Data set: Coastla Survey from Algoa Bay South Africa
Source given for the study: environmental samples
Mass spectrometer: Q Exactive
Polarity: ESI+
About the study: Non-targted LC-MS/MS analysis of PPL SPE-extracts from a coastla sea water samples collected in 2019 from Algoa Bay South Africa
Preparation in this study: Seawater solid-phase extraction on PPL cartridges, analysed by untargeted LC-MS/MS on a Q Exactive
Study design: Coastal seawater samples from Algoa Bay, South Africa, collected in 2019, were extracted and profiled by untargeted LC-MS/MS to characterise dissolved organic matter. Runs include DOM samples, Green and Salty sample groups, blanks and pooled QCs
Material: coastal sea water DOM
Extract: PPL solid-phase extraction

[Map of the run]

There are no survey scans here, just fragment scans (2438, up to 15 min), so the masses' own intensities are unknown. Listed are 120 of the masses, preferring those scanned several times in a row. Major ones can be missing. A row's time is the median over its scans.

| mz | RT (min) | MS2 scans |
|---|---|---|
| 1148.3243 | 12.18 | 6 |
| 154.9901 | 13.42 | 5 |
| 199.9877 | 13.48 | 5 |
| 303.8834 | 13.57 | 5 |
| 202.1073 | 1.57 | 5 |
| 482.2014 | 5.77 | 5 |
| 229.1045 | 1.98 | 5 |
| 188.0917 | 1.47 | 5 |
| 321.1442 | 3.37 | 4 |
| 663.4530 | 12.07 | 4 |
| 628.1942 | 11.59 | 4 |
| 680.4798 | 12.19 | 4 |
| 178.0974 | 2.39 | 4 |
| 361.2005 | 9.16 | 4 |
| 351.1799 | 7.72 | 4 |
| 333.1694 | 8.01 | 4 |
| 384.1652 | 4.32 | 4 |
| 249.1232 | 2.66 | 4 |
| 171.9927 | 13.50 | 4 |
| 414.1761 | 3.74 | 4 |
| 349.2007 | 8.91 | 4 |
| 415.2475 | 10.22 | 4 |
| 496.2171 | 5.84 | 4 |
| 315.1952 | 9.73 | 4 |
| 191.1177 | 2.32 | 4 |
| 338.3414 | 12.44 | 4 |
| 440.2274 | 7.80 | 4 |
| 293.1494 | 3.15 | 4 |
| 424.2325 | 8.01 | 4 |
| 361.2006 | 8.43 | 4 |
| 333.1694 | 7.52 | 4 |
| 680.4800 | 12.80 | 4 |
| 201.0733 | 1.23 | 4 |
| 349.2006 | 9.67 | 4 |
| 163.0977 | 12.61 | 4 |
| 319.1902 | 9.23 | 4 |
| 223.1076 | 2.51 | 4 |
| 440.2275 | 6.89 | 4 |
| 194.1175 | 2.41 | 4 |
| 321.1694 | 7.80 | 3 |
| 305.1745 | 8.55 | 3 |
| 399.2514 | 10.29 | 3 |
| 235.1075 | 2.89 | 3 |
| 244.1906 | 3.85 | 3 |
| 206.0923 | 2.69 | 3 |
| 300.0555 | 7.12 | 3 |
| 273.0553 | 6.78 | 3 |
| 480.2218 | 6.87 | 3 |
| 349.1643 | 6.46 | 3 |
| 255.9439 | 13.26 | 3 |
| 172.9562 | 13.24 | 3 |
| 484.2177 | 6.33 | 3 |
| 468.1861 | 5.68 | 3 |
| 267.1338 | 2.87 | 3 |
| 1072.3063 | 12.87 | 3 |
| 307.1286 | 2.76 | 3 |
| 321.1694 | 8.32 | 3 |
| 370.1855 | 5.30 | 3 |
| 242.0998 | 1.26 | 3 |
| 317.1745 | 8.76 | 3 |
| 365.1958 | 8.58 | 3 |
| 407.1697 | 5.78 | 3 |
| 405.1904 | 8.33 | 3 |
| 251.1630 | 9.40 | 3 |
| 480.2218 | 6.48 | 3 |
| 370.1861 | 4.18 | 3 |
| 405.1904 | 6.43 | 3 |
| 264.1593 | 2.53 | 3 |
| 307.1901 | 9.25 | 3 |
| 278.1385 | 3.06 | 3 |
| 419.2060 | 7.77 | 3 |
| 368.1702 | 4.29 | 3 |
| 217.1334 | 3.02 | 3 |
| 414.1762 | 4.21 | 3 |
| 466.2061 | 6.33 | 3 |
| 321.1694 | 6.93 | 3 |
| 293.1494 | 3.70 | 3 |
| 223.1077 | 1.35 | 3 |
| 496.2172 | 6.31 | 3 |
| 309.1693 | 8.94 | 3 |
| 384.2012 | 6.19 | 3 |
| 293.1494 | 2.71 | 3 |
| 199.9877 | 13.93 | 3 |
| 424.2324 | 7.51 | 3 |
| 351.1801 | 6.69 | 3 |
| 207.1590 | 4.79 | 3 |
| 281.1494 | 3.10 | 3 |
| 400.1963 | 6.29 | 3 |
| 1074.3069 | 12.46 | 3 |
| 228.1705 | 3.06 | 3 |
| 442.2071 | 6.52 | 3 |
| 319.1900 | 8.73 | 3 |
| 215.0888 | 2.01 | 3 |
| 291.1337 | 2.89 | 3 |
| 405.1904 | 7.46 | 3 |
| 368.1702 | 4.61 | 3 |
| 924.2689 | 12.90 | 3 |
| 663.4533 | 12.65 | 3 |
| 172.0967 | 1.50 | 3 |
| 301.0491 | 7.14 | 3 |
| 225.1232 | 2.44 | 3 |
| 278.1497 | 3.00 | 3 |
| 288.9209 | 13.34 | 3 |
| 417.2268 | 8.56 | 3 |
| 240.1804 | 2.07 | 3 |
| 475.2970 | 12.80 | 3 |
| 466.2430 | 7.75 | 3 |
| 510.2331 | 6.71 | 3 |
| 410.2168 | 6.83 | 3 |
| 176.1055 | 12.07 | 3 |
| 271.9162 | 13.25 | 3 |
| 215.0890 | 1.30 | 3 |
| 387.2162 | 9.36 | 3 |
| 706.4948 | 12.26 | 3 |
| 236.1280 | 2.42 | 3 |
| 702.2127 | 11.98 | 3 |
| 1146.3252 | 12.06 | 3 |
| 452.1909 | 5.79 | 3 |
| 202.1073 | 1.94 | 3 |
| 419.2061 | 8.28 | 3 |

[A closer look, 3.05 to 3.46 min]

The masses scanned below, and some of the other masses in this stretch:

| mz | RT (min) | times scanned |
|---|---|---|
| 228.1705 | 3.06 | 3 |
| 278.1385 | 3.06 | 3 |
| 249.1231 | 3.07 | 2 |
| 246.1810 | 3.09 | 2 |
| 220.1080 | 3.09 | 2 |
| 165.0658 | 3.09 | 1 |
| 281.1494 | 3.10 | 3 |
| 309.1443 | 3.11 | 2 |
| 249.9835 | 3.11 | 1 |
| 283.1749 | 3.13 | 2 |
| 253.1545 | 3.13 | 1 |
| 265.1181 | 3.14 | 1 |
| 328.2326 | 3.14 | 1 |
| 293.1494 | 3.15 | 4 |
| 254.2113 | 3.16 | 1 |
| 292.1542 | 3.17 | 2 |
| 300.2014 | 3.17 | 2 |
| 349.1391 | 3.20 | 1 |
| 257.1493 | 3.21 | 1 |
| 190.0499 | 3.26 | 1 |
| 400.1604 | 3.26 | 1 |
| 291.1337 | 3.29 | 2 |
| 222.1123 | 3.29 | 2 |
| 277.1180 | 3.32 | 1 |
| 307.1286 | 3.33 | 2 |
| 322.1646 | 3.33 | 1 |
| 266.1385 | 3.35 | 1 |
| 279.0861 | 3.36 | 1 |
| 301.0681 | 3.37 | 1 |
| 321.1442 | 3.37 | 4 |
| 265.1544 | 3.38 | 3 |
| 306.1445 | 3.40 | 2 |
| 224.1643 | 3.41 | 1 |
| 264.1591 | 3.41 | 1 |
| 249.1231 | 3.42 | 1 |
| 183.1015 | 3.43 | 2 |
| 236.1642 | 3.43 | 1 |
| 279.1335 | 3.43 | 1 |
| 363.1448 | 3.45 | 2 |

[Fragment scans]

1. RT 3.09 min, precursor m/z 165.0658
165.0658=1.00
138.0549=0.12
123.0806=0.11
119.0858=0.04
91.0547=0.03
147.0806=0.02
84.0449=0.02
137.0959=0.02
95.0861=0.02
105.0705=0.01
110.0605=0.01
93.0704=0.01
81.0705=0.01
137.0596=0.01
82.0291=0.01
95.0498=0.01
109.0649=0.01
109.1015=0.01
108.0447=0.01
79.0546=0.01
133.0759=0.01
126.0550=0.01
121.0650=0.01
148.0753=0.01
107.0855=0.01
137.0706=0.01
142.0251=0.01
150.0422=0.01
Tentatively ricinine, COc1ccn(C)c(=O)c1C#N or a related isomer (C8H8N2O2, [M+H]+).

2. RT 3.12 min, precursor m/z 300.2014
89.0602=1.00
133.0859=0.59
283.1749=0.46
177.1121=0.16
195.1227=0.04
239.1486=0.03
Hexaethylene glycol, OCCOCCOCCOCCOCCOCCO; C12H26O7, [M+NH4]+. No standard was run. Class: Organooxygen compounds.
Peaks:
  89.0602 = C4H9O2+ (*CCOCCO)
  195.1227 = C8H19O5+ (*OCCOCCOCCOCCO)
  283.1749 = C12H27O7+ loss of NH3
Chance of each structure for C12H26O7 [M+NH4]+:
  Hexaethylene glycol, OCCOCCOCCOCCOCCOCCO 0.95
  none of these 0.05

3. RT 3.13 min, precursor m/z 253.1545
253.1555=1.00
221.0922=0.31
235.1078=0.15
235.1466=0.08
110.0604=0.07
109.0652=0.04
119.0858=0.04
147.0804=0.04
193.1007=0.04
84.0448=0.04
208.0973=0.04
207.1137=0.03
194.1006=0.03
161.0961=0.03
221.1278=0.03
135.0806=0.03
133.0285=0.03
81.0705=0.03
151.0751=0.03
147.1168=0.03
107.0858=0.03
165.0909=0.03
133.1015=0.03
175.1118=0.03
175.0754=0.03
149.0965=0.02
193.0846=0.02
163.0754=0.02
Tentative composition C13H21N2O3+. The call may need more than this one scan.

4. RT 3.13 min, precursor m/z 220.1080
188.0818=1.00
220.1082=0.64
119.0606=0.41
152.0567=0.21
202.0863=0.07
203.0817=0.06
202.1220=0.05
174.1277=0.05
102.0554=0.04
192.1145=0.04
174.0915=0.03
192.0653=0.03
Tentative composition C11H14N3O2+.
Peaks:
  102.0554 = C4H8NO2+
  119.0606 = C7H7N2+
  188.0818 = C10H10N3O+ loss of CH4O
  203.0817 = C11H11N2O2+ loss of NH3
  220.1082 = precursor

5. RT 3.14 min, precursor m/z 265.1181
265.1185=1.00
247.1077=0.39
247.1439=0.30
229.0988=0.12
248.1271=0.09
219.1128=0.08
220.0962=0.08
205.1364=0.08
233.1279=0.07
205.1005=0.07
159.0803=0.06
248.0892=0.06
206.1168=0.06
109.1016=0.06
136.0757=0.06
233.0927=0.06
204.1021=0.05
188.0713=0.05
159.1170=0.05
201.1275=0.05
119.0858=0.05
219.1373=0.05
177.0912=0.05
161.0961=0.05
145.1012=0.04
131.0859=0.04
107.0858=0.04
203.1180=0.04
The ion is C13H17N2O4+.
Peaks:
  107.0858 = C8H11+
  109.1016 = C8H13+
  119.0858 = C9H11+
  131.0859 = C10H11+
  136.0757 = C8H10NO+
  159.0803 = C11H11O+
  177.0912 = C11H13O2+ loss of C2H4N2O2
  188.0713 = C11H10NO2+ loss of C2H7NO2
  203.1180 = C12H15N2O+ loss of CH2O3
  204.1021 = C12H14NO2+ loss of CH3NO2
  206.1168 = C12H16NO2+ loss of CHNO2
  219.1128 = C12H15N2O2+ loss of CH2O2
  220.0962 = C12H14NO3+ loss of CH3NO
  233.0927 = C12H13N2O3+ loss of CH4O
  247.1077 = C13H15N2O3+ loss of H2O
  265.1185 = precursor

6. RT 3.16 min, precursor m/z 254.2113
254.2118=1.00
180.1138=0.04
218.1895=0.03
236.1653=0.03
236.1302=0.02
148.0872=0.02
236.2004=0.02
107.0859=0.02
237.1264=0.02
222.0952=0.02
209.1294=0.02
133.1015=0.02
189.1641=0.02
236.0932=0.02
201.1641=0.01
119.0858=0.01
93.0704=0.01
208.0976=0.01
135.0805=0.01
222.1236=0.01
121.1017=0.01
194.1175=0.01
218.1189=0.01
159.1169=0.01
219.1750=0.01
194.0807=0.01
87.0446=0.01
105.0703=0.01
The ion is C15H28NO2+.
Peaks:
  87.0446 = C4H7O2+
  93.0704 = C7H9+
  105.0703 = C8H9+
  107.0859 = C8H11+
  119.0858 = C9H11+
  180.1138 = C11H16O2+•
  189.1641 = C14H21+
  201.1641 = C15H21+ loss of 2 H2O + NH3
  218.1895 = C15H24N+ loss of 2 H2O
  219.1750 = C15H23O+ loss of H2O + NH3
  236.2004 = C15H26NO+ loss of H2O
  254.2118 = precursor

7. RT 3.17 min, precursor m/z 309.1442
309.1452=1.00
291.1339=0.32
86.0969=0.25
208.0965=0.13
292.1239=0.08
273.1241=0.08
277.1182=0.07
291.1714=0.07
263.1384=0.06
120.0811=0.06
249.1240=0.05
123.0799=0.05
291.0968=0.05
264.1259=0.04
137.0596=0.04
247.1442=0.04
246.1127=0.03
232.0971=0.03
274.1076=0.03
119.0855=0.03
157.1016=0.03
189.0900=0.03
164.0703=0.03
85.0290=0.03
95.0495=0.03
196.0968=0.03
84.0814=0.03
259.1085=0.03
The ion is C15H21N2O5+.
Peaks:
  84.0814 = C5H10N+
  85.0290 = C4H5O2+
  86.0969 = C5H12N+
  95.0495 = C6H7O+
  119.0855 = C9H11+
  120.0811 = C8H10N+
  137.0596 = C8H9O2+
  157.1016 = C12H13+
  164.0703 = C9H10NO2+
  196.0968 = C10H14NO3+
  208.0965 = C11H14NO3+
  232.0971 = C13H14NO3+ loss of C2H7NO2
  246.1127 = C14H16NO3+ loss of CH5NO2
  247.1442 = C14H19N2O2+ loss of CH2O3
  249.1240 = C13H17N2O3+ loss of C2H4O2
  259.1085 = C14H15N2O3+
  263.1384 = C14H19N2O3+ loss of CH2O2
  273.1241 = C15H17N2O3+ loss of 2 H2O
  274.1076 = C15H16NO4+ loss of H2O + NH3
  277.1182 = C14H17N2O4+ loss of CH4O
  291.1339 = C15H19N2O4+ loss of H2O
  309.1452 = precursor

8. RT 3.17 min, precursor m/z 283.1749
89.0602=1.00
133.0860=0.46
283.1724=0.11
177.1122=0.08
Elutes with scan 2, and the two masses fit one molecule, C12H26O7, as [M+NH4]+ there and [M+H]+ here. C12H26O7, seen as [M+H]+. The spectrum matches Hexaethylene glycol, OCCOCCOCCOCCOCCOCCO (MSI level 2). Stereochemistry is not determined. (Organic oxygen compounds > Organooxygen compounds).
Peaks:
  89.0602 = C4H9O2+ (*CCOCCO)
  177.1122 = C8H17O4+ (*CCOCCOCCOCCO)
  283.1724 = precursor

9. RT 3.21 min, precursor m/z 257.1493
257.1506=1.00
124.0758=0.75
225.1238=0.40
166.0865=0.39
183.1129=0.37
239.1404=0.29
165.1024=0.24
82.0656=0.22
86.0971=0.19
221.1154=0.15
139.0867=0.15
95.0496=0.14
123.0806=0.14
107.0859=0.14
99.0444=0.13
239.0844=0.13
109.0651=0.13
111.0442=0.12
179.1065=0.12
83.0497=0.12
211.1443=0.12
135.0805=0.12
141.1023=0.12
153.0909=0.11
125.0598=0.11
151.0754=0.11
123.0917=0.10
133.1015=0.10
Ion C12H21N2O4+, likely [M+H]+ of C12H20N2O4; structure open.
Peaks:
  82.0656 = C5H8N+
  83.0497 = C5H7O+
  86.0971 = C5H12N+
  95.0496 = C6H7O+
  99.0444 = C5H7O2+
  107.0859 = C8H11+
  109.0651 = C7H9O+
  111.0442 = C6H7O2+
  124.0758 = C7H10NO+
  125.0598 = C7H9O2+
  139.0867 = C7H11N2O+
  141.1023 = C7H13N2O+
  151.0754 = C9H11O2+
  153.0909 = C9H13O2+
  165.1024 = C9H13N2O+ loss of C3H8O3
  166.0865 = C9H12NO2+ loss of C3H9NO2
  179.1065 = C11H15O2+ loss of CH6N2O2
  183.1129 = C9H15N2O2+ loss of C3H6O2
  211.1443 = C11H19N2O2+ loss of CH2O2
  225.1238 = C11H17N2O3+ loss of CH4O
  257.1506 = precursor

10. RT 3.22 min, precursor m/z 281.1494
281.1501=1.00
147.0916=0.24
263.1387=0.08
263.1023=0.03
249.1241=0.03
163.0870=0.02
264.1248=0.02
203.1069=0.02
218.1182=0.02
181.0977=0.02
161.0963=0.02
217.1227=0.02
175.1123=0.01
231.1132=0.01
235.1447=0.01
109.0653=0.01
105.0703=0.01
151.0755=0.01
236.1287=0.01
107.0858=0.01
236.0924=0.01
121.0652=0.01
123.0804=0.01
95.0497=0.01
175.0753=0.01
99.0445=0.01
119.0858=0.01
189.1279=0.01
The ion is C14H21N2O4+.
Peaks:
  95.0497 = C6H7O+
  99.0445 = C5H7O2+
  105.0703 = C8H9+
  107.0858 = C8H11+
  109.0653 = C7H9O+
  119.0858 = C9H11+
  121.0652 = C8H9O+
  147.0916 = C9H11N2+
  151.0755 = C9H11O2+
  163.0870 = C9H11N2O+
  175.0753 = C11H11O2+
  175.1123 = C12H15O+
  181.0977 = C9H13N2O2+
  189.1279 = C13H17O+ loss of CH4N2O3
  203.1069 = C13H15O2+ loss of CH6N2O2
  218.1182 = C13H16NO2+ loss of CH5NO2
  231.1132 = C13H15N2O2+
  235.1447 = C13H19N2O2+ loss of CH2O2
  236.0924 = C12H14NO4+ loss of C2H7N
  236.1287 = C13H18NO3+ loss of CH3NO
  249.1241 = C13H17N2O3+ loss of CH4O
  263.1387 = C14H19N2O3+ loss of H2O
  281.1501 = precursor

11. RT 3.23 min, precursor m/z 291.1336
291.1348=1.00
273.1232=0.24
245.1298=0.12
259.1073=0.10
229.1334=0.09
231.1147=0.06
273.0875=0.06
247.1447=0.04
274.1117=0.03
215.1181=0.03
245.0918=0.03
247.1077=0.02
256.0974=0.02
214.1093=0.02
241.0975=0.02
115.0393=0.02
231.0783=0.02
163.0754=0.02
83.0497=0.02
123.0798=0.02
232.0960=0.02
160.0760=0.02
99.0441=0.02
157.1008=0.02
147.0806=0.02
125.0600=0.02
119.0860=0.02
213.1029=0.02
The ion is C15H19N2O4+.
Peaks:
  83.0497 = C5H7O+
  99.0441 = C5H7O2+
  115.0393 = C5H7O3+
  119.0860 = C9H11+
  125.0600 = C7H9O2+
  147.0806 = C10H11O+
  157.1008 = C12H13+
  160.0760 = C10H10NO+
  163.0754 = C10H11O2+
  213.1029 = C13H13N2O+ loss of C2H6O3
  215.1181 = C13H15N2O+ loss of C2H4O3
  229.1334 = C14H17N2O+ loss of CH2O3
  241.0975 = C14H13N2O2+
  245.0918 = C13H13N2O3+ loss of C2H6O
  247.1077 = C13H15N2O3+ loss of C2H4O
  247.1447 = C14H19N2O2+ loss of CO2
  256.0974 = C15H14NO3+ loss of H2O + NH3
  259.1073 = C14H15N2O3+ loss of CH4O
  273.1232 = C15H17N2O3+ loss of H2O
  291.1348 = precursor

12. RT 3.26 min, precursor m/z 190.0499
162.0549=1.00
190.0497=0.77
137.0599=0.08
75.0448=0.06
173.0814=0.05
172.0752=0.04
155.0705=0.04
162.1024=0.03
[M+H]+ of C10H7NO3; best candidate, uncertain: Kynurenic acid, O=C(O)c1cc(=O)c2ccccc2[nH]1.
Peaks:
  162.0549 = C9H8NO2+ loss of CO
  190.0497 = precursor
Chance of each structure for C10H7NO3 [M+H]+:
  Kynurenic acid, O=C(O)c1cc(=O)c2ccccc2[nH]1 0.62
  8-hydroxy-2-quinolinecarboxylic acid, O=C(O)c1ccc2cccc(O)c2n1 0.06
  none of these 0.32

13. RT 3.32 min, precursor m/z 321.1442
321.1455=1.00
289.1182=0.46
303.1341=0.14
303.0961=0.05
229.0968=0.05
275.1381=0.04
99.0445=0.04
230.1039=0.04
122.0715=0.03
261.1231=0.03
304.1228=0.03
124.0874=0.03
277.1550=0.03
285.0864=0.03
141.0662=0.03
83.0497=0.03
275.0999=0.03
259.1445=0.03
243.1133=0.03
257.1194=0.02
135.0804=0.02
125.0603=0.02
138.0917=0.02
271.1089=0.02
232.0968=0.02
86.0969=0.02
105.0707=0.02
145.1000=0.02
The ion is C16H21N2O5+.
Peaks:
  83.0497 = C5H7O+
  86.0969 = C5H12N+
  99.0445 = C5H7O2+
  105.0707 = C8H9+
  125.0603 = C7H9O2+
  138.0917 = C8H12NO+
  141.0662 = C6H9N2O2+
  229.0968 = C13H13N2O2+ loss of C3H8O3
  232.0968 = C13H14NO3+ loss of C3H7NO2
  243.1133 = C14H15N2O2+ loss of C2H6O3
  259.1445 = C15H19N2O2+ loss of CH2O3
  261.1231 = C14H17N2O3+ loss of C2H4O2
  277.1550 = C15H21N2O3+ loss of CO2
  289.1182 = C15H17N2O4+ loss of CH4O
  303.1341 = C16H19N2O4+ loss of H2O
  321.1455 = precursor

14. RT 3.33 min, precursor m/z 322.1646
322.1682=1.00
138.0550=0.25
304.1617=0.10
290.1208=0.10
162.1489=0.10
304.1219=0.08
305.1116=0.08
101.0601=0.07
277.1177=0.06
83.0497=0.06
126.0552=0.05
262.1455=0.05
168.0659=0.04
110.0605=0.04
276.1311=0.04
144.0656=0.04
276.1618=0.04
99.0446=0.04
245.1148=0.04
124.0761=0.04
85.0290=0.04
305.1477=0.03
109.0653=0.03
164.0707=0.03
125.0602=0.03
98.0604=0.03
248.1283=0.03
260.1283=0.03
Small ions: 168.0659 C8H10NO3+, 144.0656 C6H10NO3+, 138.0550 C7H8NO2+, 126.0552 C6H8NO2+, 125.0602 C7H9O2+, 124.0761 C7H10NO+, 110.0605 C6H8NO+, 109.0653 C7H9O+, 101.0601 C5H9O2+, 99.0446 C5H7O2+, 98.0604 C5H8NO+. No confident formula. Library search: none.

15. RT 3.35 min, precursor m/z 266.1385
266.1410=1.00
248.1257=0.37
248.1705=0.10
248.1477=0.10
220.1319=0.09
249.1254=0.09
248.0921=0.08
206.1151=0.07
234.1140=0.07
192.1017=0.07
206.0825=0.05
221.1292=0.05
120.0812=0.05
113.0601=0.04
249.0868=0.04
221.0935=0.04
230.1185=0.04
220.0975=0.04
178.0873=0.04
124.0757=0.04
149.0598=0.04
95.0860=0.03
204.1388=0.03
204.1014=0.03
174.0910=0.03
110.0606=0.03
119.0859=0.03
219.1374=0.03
Neutral losses: 2 H2O to 230.1185, C2H6O to 220.0975, C6H10O4 to 120.0812. Small ions: 174.0910 C11H12NO+, 124.0757 C7H10NO+, 120.0812 C8H10N+, 119.0859 C9H11+, 113.0601 C6H9O2+, 110.0606 C6H8NO+, 95.0860 C7H11+. No confident formula. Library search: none.

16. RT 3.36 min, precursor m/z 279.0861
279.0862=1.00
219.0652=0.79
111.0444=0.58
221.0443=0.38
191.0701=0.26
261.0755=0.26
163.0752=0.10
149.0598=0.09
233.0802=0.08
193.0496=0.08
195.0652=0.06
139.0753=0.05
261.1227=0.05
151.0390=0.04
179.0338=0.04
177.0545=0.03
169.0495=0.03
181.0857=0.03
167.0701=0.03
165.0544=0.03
The ion is C14H15O6+.
Peaks:
  111.0444 = C6H7O2+
  139.0753 = C8H11O2+
  149.0598 = C9H9O2+
  151.0390 = C8H7O3+
  163.0752 = C10H11O2+
  169.0495 = C8H9O4+
  177.0545 = C10H9O3+
  179.0338 = C9H7O4+
  191.0701 = C11H11O3+ loss of C3H4O3
  193.0496 = C10H9O4+ loss of C4H6O2
  195.0652 = C10H11O4+ loss of C4H4O2
  219.0652 = C12H11O4+ loss of C2H4O2
  221.0443 = C11H9O5+ loss of C3H6O
  233.0802 = C13H13O4+ loss of CH2O2
  261.0755 = C14H13O5+ loss of H2O
  279.0862 = precursor

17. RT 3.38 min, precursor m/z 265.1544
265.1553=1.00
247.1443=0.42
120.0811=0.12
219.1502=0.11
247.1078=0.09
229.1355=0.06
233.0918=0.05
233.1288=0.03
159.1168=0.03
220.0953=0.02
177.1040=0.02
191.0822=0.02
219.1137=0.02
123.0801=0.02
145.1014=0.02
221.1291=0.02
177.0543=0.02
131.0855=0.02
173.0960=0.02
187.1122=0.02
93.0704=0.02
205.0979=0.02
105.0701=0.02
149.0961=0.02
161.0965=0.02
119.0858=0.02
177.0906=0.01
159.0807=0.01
The ion is C14H21N2O3+.
Peaks:
  93.0704 = C7H9+
  120.0811 = C8H10N+
  131.0855 = C10H11+
  177.0543 = C10H9O3+ loss of C4H12N2
  187.1122 = C13H15O+ loss of CH6N2O2
  191.0822 = C10H11N2O2+ loss of C4H10O
  205.0979 = C11H13N2O2+ loss of C3H8O
  219.1137 = C12H15N2O2+ loss of C2H6O
  219.1502 = C13H19N2O+ loss of CH2O2
  221.1291 = C12H17N2O2+ loss of C2H4O
  233.1288 = C13H17N2O2+ loss of CH4O
  247.1443 = C14H19N2O2+ loss of H2O
  265.1553 = precursor

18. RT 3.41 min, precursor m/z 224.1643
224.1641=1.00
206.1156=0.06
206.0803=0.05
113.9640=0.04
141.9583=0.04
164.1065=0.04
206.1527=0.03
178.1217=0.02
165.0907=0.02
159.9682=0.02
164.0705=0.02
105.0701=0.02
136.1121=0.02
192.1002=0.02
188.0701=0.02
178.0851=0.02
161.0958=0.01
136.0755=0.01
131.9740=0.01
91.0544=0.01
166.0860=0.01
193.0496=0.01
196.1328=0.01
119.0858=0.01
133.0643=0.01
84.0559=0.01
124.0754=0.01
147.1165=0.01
Tentative composition C13H22NO2+.

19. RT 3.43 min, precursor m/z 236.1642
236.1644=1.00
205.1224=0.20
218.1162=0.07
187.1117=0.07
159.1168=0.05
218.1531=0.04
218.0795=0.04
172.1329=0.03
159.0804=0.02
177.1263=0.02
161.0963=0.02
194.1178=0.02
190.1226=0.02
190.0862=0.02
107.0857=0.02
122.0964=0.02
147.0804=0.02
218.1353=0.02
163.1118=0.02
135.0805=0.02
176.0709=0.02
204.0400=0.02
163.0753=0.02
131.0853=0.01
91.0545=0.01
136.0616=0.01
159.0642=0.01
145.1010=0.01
The ion is C14H22NO2+.
Peaks:
  91.0545 = C7H7+
  107.0857 = C8H11+
  122.0964 = C8H12N+
  131.0853 = C10H11+
  147.0804 = C10H11O+ loss of C4H11NO
  159.0804 = C11H11O+
  163.0753 = C10H11O2+ loss of C4H11N
  163.1118 = C11H15O+ loss of C3H7NO
  172.1329 = C9H18NO2+ loss of C5H4
  187.1117 = C13H15O+
  190.1226 = C12H16NO+ loss of C2H6O
  194.1178 = C11H16NO2+ loss of C3H6
  205.1224 = C13H17O2+ loss of CH5N
  236.1644 = precursor

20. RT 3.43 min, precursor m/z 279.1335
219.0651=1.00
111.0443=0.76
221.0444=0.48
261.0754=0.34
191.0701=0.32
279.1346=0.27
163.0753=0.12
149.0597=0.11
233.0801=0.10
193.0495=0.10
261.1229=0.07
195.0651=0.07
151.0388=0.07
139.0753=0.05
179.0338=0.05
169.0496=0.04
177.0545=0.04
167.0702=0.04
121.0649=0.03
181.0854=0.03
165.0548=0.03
The ion is C14H19N2O4+.
Peaks:
  111.0443 = C6H7O2+
  139.0753 = C8H11O2+
  149.0597 = C9H9O2+
  151.0388 = C8H7O3+
  163.0753 = C10H11O2+
  169.0496 = C8H9O4+
  177.0545 = C10H9O3+
  179.0338 = C9H7O4+
  191.0701 = C11H11O3+ loss of C3H8N2O
  193.0495 = C10H9O4+ loss of C4H10N2
  195.0651 = C10H11O4+ loss of C4H8N2
  219.0651 = C12H11O4+ loss of C2H8N2
  233.0801 = C13H13O4+ loss of CH6N2
  261.1229 = C14H17N2O3+ loss of H2O
  279.1346 = precursor

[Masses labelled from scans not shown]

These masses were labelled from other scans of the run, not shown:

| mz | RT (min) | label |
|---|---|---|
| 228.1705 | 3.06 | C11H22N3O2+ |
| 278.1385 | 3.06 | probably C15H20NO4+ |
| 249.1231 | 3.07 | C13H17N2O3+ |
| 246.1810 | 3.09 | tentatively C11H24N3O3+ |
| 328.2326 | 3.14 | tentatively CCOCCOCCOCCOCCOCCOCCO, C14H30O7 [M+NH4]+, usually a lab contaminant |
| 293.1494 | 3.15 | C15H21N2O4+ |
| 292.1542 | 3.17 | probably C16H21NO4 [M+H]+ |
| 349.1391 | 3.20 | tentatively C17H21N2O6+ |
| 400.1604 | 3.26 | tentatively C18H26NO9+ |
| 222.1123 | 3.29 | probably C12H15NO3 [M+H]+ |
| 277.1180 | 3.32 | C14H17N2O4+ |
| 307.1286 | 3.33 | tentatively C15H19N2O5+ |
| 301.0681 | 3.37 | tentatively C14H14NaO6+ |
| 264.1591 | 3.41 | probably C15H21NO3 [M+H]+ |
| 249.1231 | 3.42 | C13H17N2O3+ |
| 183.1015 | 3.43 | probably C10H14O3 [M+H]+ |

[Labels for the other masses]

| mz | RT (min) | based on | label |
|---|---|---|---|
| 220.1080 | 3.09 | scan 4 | tentatively C11H14N3O2+ |
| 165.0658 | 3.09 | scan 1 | tentatively ricinine or an isomer, C8H8N2O2 [M+H]+ |
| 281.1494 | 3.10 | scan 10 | C14H21N2O4+ |
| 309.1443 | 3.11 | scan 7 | C15H21N2O5+ |
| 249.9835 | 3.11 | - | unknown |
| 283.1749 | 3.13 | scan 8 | putatively Hexaethylene glycol, C12H26O7 [M+H]+, usually a lab contaminant |
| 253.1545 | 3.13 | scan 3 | tentatively C13H21N2O3+ |
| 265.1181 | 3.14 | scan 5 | C13H17N2O4+ |
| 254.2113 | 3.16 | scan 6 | C15H28NO2+ |
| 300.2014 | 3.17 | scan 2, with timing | probably [M+NH4]+ of the molecule that gives 283.1749 (putatively Hexaethylene glycol), usually a lab contaminant |
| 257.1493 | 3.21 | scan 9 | probably C12H20N2O4 [M+H]+ |
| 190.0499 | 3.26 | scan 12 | tentatively Kynurenic acid, C10H7NO3 [M+H]+ |
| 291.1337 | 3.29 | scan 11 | C15H19N2O4+ |
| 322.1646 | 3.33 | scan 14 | unknown |
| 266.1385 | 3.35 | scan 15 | unknown |
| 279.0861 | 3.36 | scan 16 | C14H15O6+ |
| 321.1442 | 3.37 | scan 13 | C16H21N2O5+ |
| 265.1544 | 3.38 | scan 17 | C14H21N2O3+ |
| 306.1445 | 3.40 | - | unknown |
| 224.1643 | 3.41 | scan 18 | tentatively C13H22NO2+ |
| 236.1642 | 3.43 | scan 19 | C14H22NO2+ |
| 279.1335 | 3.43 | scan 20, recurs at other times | C14H19N2O4+ (perhaps background, or a peak's tail) |
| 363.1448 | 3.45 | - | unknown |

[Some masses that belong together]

- At 3.13 min, 2 masses probably come from one molecule, putatively Hexaethylene glycol (C12H26O7), usually a lab contaminant: 283.1749 [M+H]+ and 300.2014 [M+NH4]+.